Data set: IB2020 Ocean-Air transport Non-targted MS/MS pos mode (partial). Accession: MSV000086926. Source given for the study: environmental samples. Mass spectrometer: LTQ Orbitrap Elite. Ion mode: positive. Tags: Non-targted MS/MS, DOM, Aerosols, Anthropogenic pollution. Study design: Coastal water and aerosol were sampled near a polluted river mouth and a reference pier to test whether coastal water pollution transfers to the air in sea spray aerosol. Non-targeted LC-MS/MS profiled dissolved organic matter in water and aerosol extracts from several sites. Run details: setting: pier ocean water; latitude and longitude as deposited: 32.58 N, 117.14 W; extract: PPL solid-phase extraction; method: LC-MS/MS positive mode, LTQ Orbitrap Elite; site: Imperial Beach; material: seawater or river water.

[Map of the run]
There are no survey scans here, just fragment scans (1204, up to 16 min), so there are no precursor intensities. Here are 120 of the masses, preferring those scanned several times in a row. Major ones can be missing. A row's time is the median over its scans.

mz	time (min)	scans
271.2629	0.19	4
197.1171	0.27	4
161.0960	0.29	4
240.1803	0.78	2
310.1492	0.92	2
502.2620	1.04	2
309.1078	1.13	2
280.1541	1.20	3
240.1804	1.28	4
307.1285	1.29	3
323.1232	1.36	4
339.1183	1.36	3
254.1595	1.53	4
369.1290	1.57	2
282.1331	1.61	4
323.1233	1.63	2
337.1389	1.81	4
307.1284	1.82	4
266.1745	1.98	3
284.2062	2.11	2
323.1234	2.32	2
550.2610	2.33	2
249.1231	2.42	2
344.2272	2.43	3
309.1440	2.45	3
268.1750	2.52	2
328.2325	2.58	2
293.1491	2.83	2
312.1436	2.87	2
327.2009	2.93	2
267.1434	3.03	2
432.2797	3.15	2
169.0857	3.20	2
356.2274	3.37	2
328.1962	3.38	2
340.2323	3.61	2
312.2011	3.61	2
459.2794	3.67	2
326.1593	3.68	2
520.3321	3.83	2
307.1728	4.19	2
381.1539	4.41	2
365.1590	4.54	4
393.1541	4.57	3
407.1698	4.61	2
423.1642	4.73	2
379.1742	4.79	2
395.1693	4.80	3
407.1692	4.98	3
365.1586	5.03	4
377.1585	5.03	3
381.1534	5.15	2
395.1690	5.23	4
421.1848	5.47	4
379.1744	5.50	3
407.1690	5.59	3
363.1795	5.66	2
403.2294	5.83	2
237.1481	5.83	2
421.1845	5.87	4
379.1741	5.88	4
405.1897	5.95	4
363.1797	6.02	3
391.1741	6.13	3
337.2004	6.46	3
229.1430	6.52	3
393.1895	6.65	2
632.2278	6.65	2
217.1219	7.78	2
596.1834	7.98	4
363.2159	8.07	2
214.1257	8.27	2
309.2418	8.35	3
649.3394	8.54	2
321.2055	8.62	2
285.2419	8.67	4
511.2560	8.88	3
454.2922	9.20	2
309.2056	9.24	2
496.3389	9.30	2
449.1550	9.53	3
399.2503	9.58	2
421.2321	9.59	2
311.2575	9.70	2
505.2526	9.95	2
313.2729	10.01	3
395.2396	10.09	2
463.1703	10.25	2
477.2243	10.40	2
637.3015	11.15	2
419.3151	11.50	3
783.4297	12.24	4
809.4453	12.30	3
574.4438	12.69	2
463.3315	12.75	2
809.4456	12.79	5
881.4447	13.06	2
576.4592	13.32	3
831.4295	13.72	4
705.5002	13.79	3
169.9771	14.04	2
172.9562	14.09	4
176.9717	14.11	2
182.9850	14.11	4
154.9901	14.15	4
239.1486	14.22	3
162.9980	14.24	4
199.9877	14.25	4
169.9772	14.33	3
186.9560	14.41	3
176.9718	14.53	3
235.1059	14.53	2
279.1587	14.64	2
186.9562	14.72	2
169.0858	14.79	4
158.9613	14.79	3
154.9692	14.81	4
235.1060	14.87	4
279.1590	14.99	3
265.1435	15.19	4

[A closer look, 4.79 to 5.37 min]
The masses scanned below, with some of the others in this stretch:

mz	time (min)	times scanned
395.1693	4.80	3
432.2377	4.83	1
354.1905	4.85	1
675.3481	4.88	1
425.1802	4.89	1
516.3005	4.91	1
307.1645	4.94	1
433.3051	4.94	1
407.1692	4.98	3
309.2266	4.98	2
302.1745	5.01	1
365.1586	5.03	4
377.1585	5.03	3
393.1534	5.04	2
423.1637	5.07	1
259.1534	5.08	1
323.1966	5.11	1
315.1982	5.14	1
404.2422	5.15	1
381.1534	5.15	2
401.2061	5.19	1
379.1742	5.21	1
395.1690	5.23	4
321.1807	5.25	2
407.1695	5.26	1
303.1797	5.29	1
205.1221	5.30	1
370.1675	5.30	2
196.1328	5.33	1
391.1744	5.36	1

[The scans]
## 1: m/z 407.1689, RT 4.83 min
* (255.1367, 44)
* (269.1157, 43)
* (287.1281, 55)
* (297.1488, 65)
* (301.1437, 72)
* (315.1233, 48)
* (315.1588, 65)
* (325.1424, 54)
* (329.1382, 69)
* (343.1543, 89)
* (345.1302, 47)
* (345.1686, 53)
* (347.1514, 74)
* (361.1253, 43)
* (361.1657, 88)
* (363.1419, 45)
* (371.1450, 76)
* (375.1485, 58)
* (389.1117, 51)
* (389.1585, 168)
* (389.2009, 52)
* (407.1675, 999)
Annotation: Tentative composition C21H27O8+. This scan alone may not settle the call.

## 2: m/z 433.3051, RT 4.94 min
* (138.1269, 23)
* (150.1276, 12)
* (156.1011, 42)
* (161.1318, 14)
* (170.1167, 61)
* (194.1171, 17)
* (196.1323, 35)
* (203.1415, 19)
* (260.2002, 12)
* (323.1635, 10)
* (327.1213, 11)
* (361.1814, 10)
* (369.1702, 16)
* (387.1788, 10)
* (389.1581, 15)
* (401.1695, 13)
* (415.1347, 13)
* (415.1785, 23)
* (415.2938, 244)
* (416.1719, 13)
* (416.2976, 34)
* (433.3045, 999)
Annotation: Tentative composition C25H41N2O4+. This scan alone may not settle the call. Estimated probability 0.81.
Peak formulas, by exact mass:
138.1269 C9H16N+
150.1276 C10H16N+
156.1011 C8H14NO2+
161.1318 C12H17+
170.1167 C9H16NO2+
194.1171 C11H16NO2+
196.1323 C11H18NO2+
203.1415 C14H19O+
260.2002 C17H26NO+
415.2938 C25H39N2O3+
433.3045 precursor

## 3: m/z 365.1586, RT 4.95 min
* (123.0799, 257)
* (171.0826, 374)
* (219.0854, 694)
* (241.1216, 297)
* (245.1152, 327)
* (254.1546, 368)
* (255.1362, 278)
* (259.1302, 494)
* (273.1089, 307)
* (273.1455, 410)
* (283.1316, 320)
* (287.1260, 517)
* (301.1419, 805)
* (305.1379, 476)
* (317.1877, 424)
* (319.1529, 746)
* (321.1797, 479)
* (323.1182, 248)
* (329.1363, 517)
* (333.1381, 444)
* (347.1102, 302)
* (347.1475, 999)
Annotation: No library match. No confident formula. Neutral losses: H2O to 347.1475, 2 H2O to 329.1363, CH2O2 to 319.1529, CH2O2 + H2O to 301.1419. Small ions: 123.0799 C8H11O+.

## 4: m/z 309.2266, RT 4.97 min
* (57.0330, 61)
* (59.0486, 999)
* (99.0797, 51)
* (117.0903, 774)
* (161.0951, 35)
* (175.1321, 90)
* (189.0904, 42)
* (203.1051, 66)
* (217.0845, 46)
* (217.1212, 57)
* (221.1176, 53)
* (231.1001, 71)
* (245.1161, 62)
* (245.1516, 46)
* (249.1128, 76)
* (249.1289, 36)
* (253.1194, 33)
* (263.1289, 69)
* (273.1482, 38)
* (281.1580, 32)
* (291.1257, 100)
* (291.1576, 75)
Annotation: C15H33O6+; most likely C15H32O6 as [M+H]+. No structure assigned. This scan alone may not settle the call. Estimated probability 0.91.
Peak formulas, by exact mass:
57.0330 C3H5O+
59.0486 C3H7O+
99.0797 C6H11O+
117.0903 C6H13O2+
175.1321 C9H19O3+

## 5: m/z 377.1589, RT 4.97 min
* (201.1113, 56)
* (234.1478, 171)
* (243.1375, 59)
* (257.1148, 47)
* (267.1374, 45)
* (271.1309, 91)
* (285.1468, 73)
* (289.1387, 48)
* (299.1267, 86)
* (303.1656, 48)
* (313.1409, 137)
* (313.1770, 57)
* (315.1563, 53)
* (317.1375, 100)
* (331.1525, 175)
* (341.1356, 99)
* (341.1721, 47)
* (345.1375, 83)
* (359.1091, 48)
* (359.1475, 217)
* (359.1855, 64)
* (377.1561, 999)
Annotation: C20H25O7+; most likely C20H24O7 as [M+H]+. No structure assigned. Estimated probability 0.77.
Peak formulas, by exact mass:
201.1113 C10H17O4+
243.1375 C16H19O2+
257.1148 C16H17O3+
267.1374 C18H19O2+
271.1309 C17H19O3+
285.1468 C18H21O3+
299.1267 C18H19O4+
313.1409 C19H21O4+
315.1563 C19H23O4+
317.1375 C18H21O5+
331.1525 C19H23O5+
341.1356 C20H21O5+
359.1475 C20H23O6+
377.1561 precursor

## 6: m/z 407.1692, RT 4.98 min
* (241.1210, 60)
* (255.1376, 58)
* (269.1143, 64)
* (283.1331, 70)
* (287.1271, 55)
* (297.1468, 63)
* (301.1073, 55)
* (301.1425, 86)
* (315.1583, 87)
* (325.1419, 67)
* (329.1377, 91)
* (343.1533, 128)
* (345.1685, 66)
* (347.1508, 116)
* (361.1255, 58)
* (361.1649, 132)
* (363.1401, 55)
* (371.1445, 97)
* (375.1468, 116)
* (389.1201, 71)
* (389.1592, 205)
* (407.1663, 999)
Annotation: C21H27O8+; most likely C21H26O8 as [M+H]+. No structure assigned. Estimated probability 0.78.
Peak formulas, by exact mass:
241.1210 C16H17O2+
255.1376 C17H19O2+
287.1271 C17H19O4+
297.1468 C19H21O3+
301.1425 C18H21O4+
315.1583 C19H23O4+
325.1419 C20H21O4+
329.1377 C19H21O5+
343.1533 C20H23O5+
345.1685 C20H25O5+
361.1255 C19H21O7+
407.1663 precursor

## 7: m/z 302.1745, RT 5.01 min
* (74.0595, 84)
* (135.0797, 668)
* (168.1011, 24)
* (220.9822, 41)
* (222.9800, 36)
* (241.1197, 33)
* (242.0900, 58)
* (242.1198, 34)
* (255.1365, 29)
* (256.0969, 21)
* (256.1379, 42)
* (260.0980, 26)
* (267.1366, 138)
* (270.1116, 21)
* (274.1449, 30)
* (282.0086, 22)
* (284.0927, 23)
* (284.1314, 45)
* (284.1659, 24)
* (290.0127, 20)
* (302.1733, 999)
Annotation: Likely 4-[2-[4-(3-amino-2-hydroxypropoxy)phenyl]propan-2-yl]phenol, CC(C)(c1ccc(O)cc1)c1ccc(OCC(O)CN)cc1 (C18H23NO3, [M+H]+). Estimated probability 0.73.
Candidates for C18H23NO3 [M+H]+, with the chance of each:
0.73 4-[2-[4-(3-amino-2-hydroxypropoxy)phenyl]propan-2-yl]phenol, CC(C)(c1ccc(O)cc1)c1ccc(OCC(O)CN)cc1
0.27 not listed
Peak formulas, by exact mass:
74.0595 C3H8NO+
135.0797 C9H11O+ (piece *C(C)(C)c1ccc(O)cc1)
255.1365 C17H19O2+
267.1366 C18H19O2+
302.1733 precursor

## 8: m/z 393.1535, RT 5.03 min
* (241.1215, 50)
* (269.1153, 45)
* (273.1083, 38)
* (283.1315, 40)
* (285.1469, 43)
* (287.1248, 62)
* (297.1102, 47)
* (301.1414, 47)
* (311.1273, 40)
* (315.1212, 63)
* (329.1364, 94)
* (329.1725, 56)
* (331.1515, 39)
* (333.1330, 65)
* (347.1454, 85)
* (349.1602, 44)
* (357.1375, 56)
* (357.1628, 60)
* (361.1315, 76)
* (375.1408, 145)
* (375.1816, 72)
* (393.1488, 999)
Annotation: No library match. No confident formula. Neutral losses: H2O to 375.1408, CH2O2 + H2O to 329.1364.

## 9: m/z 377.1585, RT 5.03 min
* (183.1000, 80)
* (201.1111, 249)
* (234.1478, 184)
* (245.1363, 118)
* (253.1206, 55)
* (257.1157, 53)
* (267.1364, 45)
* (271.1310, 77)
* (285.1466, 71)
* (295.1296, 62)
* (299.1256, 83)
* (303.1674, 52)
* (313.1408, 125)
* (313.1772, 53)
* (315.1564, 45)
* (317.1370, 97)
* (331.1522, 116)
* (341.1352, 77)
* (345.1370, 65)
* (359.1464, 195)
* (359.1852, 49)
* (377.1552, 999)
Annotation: C20H25O7+; most likely C20H24O7 as [M+H]+. No structure assigned. Estimated probability 0.77.
Peak formulas, by exact mass:
183.1000 C10H15O3+
201.1111 C10H17O4+
245.1363 C12H21O5+
253.1206 C17H17O2+
257.1157 C16H17O3+
267.1364 C18H19O2+
271.1310 C17H19O3+
285.1466 C18H21O3+
299.1256 C18H19O4+
313.1408 C19H21O4+
315.1564 C19H23O4+
317.1370 C18H21O5+
331.1522 C19H23O5+
341.1352 C20H21O5+
359.1464 C20H23O6+
377.1552 precursor

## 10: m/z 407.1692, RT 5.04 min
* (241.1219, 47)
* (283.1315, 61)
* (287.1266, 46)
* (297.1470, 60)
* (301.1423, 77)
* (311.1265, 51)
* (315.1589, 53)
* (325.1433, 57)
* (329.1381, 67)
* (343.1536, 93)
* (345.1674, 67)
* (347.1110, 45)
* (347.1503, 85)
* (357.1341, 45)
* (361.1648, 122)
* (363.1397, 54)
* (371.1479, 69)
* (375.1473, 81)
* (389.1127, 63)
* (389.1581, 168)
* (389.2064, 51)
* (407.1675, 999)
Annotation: C21H27O8+; most likely C21H26O8 as [M+H]+. No structure assigned.

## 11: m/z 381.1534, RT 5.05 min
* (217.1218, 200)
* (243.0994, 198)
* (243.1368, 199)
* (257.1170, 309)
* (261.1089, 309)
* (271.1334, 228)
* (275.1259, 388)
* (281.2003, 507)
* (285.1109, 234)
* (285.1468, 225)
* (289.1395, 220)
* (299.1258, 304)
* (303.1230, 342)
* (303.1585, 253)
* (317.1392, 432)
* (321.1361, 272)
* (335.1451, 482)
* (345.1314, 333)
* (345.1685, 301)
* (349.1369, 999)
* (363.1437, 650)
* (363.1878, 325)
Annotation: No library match. No confident formula. Neutral losses: 2 H2O to 345.1314.

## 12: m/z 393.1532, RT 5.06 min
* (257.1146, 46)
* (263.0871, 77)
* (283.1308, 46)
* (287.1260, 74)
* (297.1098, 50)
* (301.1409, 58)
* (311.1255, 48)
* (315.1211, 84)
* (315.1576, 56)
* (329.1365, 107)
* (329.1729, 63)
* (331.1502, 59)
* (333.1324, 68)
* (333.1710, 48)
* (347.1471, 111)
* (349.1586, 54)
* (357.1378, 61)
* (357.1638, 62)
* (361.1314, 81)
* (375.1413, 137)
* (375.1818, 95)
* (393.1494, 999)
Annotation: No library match. Formula candidates: C20H25O8+, score 0.85. If right, neutral C20H24O8, [M+H]+. If C20H25O8+: assigned product ions: 375.1413 C20H23O7+, 347.1471 C19H23O6+, 333.1324 C18H21O6+, 329.1365 C19H21O5+, 315.1576 C19H23O4+, 315.1211 C18H19O5+, 311.1255 C19H19O4+, 301.1409 C18H21O4+, 297.1098 C18H17O4+, 287.1260 C17H19O4+, 283.1308 C18H19O3+. Neutral losses: H2O to 375.1413, CH2O2 to 347.1471, CH2O2 + H2O to 329.1365.

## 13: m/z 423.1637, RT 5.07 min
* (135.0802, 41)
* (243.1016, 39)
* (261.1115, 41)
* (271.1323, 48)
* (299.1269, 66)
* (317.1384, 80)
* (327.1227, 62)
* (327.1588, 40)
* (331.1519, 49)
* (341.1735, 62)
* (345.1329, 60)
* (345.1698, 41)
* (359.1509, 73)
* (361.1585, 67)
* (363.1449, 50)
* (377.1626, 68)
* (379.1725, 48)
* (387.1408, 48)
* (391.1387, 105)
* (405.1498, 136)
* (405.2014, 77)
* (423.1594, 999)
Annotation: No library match. No confident formula. Neutral losses: 2 H2O to 387.1408, CO2 to 379.1725. Small ions: 135.0802 C9H11O+.

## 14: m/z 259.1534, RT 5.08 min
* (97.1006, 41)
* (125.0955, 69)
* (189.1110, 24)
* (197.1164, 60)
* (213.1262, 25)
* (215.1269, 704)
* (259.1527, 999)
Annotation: C13H23O5+; most likely C13H22O5 as [M+H]+. No structure assigned. Estimated probability 0.78.
Candidates, with the chance of each:
0.54 1,4,7-trioxacyclohexadecane-8,16-dione, O=C1CCCCCCCC(=O)OCCOCCO1 as [M+H]+
0.05 9-[2-(2-hydroxyethoxy)ethoxy]-9-oxononanoic acid, O=C(O)CCCCCCCC(=O)OCCOCCO as [M+H-H2O]+
0.04 bis(2-hydroxyethyl) nonanedioate, O=C(CCCCCCCC(=O)OCCO)OCCO as [M+H-H2O]+
0.37 not listed
Peak formulas, by exact mass:
97.1006 C7H13+
125.0955 C8H13O+
197.1164 C11H17O3+
215.1269 C11H19O4+
259.1527 precursor

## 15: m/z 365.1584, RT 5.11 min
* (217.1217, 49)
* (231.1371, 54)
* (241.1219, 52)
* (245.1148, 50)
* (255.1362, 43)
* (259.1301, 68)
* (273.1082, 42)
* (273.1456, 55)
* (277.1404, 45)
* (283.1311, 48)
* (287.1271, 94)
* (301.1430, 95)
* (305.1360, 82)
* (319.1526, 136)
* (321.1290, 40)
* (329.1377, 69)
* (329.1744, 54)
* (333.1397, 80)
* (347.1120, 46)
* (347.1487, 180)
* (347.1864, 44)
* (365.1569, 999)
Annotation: C19H25O7+; most likely C19H24O7 as [M+H]+. No structure assigned. Estimated probability 0.91.
Peak formulas, by exact mass:
217.1217 C14H17O2+
231.1371 C15H19O2+
241.1219 C16H17O2+
255.1362 C17H19O2+
283.1311 C18H19O3+
287.1271 C17H19O4+
301.1430 C18H21O4+
305.1360 C17H21O5+
319.1526 C18H23O5+
329.1377 C19H21O5+
365.1569 precursor

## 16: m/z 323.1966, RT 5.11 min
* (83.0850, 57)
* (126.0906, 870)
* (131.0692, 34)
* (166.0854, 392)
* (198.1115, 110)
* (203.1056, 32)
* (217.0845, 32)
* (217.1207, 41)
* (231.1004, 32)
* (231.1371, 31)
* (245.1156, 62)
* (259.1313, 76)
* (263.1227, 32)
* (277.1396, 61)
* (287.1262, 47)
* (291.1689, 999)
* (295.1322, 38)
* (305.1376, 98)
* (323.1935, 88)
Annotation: Ion formula C17H27N2O4+; adduct and structure open. This scan alone may not settle the call. Estimated probability 0.93.
Peak formulas, by exact mass:
83.0850 C6H11+
126.0906 C7H12NO+
166.0854 C9H12NO2+
198.1115 C10H16NO3+
217.1207 C14H17O2+
245.1156 C15H17O3+
259.1313 C16H19O3+
291.1689 C16H23N2O3+
323.1935 precursor

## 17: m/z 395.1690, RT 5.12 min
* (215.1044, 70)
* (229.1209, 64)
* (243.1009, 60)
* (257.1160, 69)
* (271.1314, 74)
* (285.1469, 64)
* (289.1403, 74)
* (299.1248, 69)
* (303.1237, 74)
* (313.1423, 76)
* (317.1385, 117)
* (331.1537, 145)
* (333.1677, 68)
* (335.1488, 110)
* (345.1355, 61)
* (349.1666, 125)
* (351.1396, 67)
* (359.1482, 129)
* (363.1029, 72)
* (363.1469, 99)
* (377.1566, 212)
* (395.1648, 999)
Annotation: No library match. No confident formula. Neutral losses: H2O to 377.1566, C6H12O6 to 215.1044.

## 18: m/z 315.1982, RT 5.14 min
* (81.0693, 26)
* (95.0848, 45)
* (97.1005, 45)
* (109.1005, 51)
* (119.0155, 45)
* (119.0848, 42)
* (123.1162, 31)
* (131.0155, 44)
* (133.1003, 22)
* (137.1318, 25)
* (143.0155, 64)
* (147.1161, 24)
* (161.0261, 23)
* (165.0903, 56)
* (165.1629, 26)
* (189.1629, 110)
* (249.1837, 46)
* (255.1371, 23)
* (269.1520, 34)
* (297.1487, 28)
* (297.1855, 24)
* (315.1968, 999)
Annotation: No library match. Formula candidates: C17H31O3S+, score 0.57. If C17H31O3S+: fragment formulas: 297.1855 C17H29O2S+, 249.1837 C16H25O2+, 189.1629 C14H21+, 165.1629 C12H21+, 165.0903 C10H13O2+, 161.0261 C6H9O3S+, 147.1161 C11H15+, 143.0155 C6H7O2S+, 137.1318 C10H17+, 133.1003 C10H13+, 131.0155 C5H7O2S+, 123.1162 C9H15+, 119.0848 C9H11+, 119.0155 C4H7O2S+, 109.1005 C8H13+, 97.1005 C7H13+, 95.0848 C7H11+, 81.0693 C6H9+. Neutral losses: H2O to 297.1855.

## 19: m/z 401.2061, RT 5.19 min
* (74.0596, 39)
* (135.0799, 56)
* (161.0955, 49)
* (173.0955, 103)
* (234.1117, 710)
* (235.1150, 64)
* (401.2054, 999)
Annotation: C22H29N2O5+; most likely C22H28N2O5 as [M+H]+. No structure assigned. Estimated probability 0.87.
Candidates for C22H28N2O5 [M+H]+, with the chance of each:
0.20 CC(Cc1ccc(OCC2CNC(=O)O2)cc1)NCC(O)COc1ccccc1 (in silico)
0.80 not listed
Peak formulas, by exact mass:
74.0596 C3H8NO+
135.0799 C9H11O+
161.0955 C11H13O+
173.0955 C12H13O+
234.1117 C13H16NO3+
401.2054 precursor

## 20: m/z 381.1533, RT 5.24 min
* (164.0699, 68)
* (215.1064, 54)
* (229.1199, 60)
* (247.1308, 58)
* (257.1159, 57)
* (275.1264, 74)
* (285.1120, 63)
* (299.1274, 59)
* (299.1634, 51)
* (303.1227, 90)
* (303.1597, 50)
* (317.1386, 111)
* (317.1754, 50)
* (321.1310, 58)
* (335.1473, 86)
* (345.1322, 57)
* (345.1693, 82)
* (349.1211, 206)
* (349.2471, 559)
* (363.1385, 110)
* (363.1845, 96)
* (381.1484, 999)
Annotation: Tentative composition C17H26NaO8+. This scan alone may not settle the call.

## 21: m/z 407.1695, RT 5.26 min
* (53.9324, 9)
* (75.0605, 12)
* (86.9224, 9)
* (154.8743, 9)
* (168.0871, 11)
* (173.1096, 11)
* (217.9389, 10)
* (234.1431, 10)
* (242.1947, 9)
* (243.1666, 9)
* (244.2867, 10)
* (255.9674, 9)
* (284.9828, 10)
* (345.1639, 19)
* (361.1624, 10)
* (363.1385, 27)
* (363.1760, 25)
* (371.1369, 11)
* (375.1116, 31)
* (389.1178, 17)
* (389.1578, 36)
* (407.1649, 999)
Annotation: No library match. No confident formula. Neutral losses: H2O to 389.1578, CH2O2 to 361.1624. Small ions: 168.0871 C6H10N5O+.

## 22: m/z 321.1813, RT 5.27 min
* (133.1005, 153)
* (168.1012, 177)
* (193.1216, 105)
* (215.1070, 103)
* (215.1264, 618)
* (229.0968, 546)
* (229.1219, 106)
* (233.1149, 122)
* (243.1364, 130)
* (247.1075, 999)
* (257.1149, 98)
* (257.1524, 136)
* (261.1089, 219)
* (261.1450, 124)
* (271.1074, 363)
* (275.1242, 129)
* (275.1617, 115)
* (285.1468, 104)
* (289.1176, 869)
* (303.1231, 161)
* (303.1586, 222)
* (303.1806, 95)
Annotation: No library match. No confident formula. Small ions: 133.1005 C10H13+.

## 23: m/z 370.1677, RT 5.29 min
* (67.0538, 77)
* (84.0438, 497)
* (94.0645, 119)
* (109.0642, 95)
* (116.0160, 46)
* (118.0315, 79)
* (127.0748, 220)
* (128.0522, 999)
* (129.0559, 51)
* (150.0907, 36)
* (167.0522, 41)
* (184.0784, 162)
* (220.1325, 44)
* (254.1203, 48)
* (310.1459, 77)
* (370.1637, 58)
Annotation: C18H28NO5S+; most likely C18H27NO5S as [M+H]+. No structure assigned. Estimated probability 0.84.
Peak formulas, by exact mass:
67.0538 C5H7+
84.0438 C4H6NO+
94.0645 C6H8N+
109.0642 C7H9O+
116.0160 C4H6NOS+
118.0315 C4H8NOS+
127.0748 C7H11O2+
128.0522 C6H10NS+
167.0522 C9H11OS+
184.0784 C9H14NOS+
220.1325 C13H18NO2+
254.1203 C13H20NO2S+
310.1459 C16H24NO3S+
370.1637 precursor

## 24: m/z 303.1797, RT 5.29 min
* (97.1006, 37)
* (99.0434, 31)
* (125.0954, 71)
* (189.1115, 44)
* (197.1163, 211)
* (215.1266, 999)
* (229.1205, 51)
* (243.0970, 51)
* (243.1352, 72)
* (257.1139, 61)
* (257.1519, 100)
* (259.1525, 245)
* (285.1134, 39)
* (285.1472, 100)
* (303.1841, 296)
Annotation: C15H27O6+; most likely C15H26O6 as [M+H]+. No structure assigned. Estimated probability 0.85.
Candidates for C15H26O6 [M+H]+, with the chance of each:
0.17 O=C1CCCCCCCC(=O)OCCOCCOCCO1 (in silico)
0.83 not listed
Peak formulas, by exact mass:
125.0954 C8H13O+
189.1115 C9H17O4+
197.1163 C11H17O3+
215.1266 C11H19O4+
259.1525 C13H23O5+

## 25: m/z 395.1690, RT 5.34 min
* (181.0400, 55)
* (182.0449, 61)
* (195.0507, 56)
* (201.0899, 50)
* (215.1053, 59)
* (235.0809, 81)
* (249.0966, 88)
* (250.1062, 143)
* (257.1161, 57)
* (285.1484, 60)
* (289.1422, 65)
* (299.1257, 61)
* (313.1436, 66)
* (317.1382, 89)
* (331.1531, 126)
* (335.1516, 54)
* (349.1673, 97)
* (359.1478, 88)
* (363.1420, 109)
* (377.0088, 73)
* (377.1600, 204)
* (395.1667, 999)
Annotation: C20H27O8+; most likely C20H26O8 as [M+H]+. No structure assigned.

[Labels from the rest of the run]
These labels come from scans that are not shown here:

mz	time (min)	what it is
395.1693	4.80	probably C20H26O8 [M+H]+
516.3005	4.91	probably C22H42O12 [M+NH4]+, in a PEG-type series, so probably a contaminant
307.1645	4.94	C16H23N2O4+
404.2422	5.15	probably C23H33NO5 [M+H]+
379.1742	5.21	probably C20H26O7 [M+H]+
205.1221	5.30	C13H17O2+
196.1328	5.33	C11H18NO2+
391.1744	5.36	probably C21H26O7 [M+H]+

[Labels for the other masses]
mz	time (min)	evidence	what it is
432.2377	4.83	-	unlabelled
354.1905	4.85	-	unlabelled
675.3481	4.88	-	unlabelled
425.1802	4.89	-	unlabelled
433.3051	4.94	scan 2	tentatively C25H41N2O4+
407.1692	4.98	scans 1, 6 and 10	probably C21H26O8 [M+H]+
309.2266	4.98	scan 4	probably C15H32O6 [M+H]+
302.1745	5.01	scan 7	likely 4-[2-[4-(3-amino-2-hydroxypropoxy)phenyl]propan-2-yl]phenol, C18H23NO3 [M+H]+, usually a lab contaminant
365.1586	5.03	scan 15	probably C19H24O7 [M+H]+
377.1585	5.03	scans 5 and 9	probably C20H24O7 [M+H]+
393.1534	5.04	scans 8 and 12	unlabelled
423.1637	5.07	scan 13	unlabelled
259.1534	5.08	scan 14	probably C13H22O5 [M+H]+
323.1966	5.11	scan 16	probably C17H27N2O4+
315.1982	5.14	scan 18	unlabelled
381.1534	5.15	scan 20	tentatively C17H26NaO8+
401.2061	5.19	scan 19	probably C22H28N2O5 [M+H]+
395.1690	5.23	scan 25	probably C20H26O8 [M+H]+
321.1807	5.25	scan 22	unlabelled
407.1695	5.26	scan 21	unlabelled
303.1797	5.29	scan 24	probably C15H26O6 [M+H]+
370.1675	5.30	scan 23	probably C18H27NO5S [M+H]+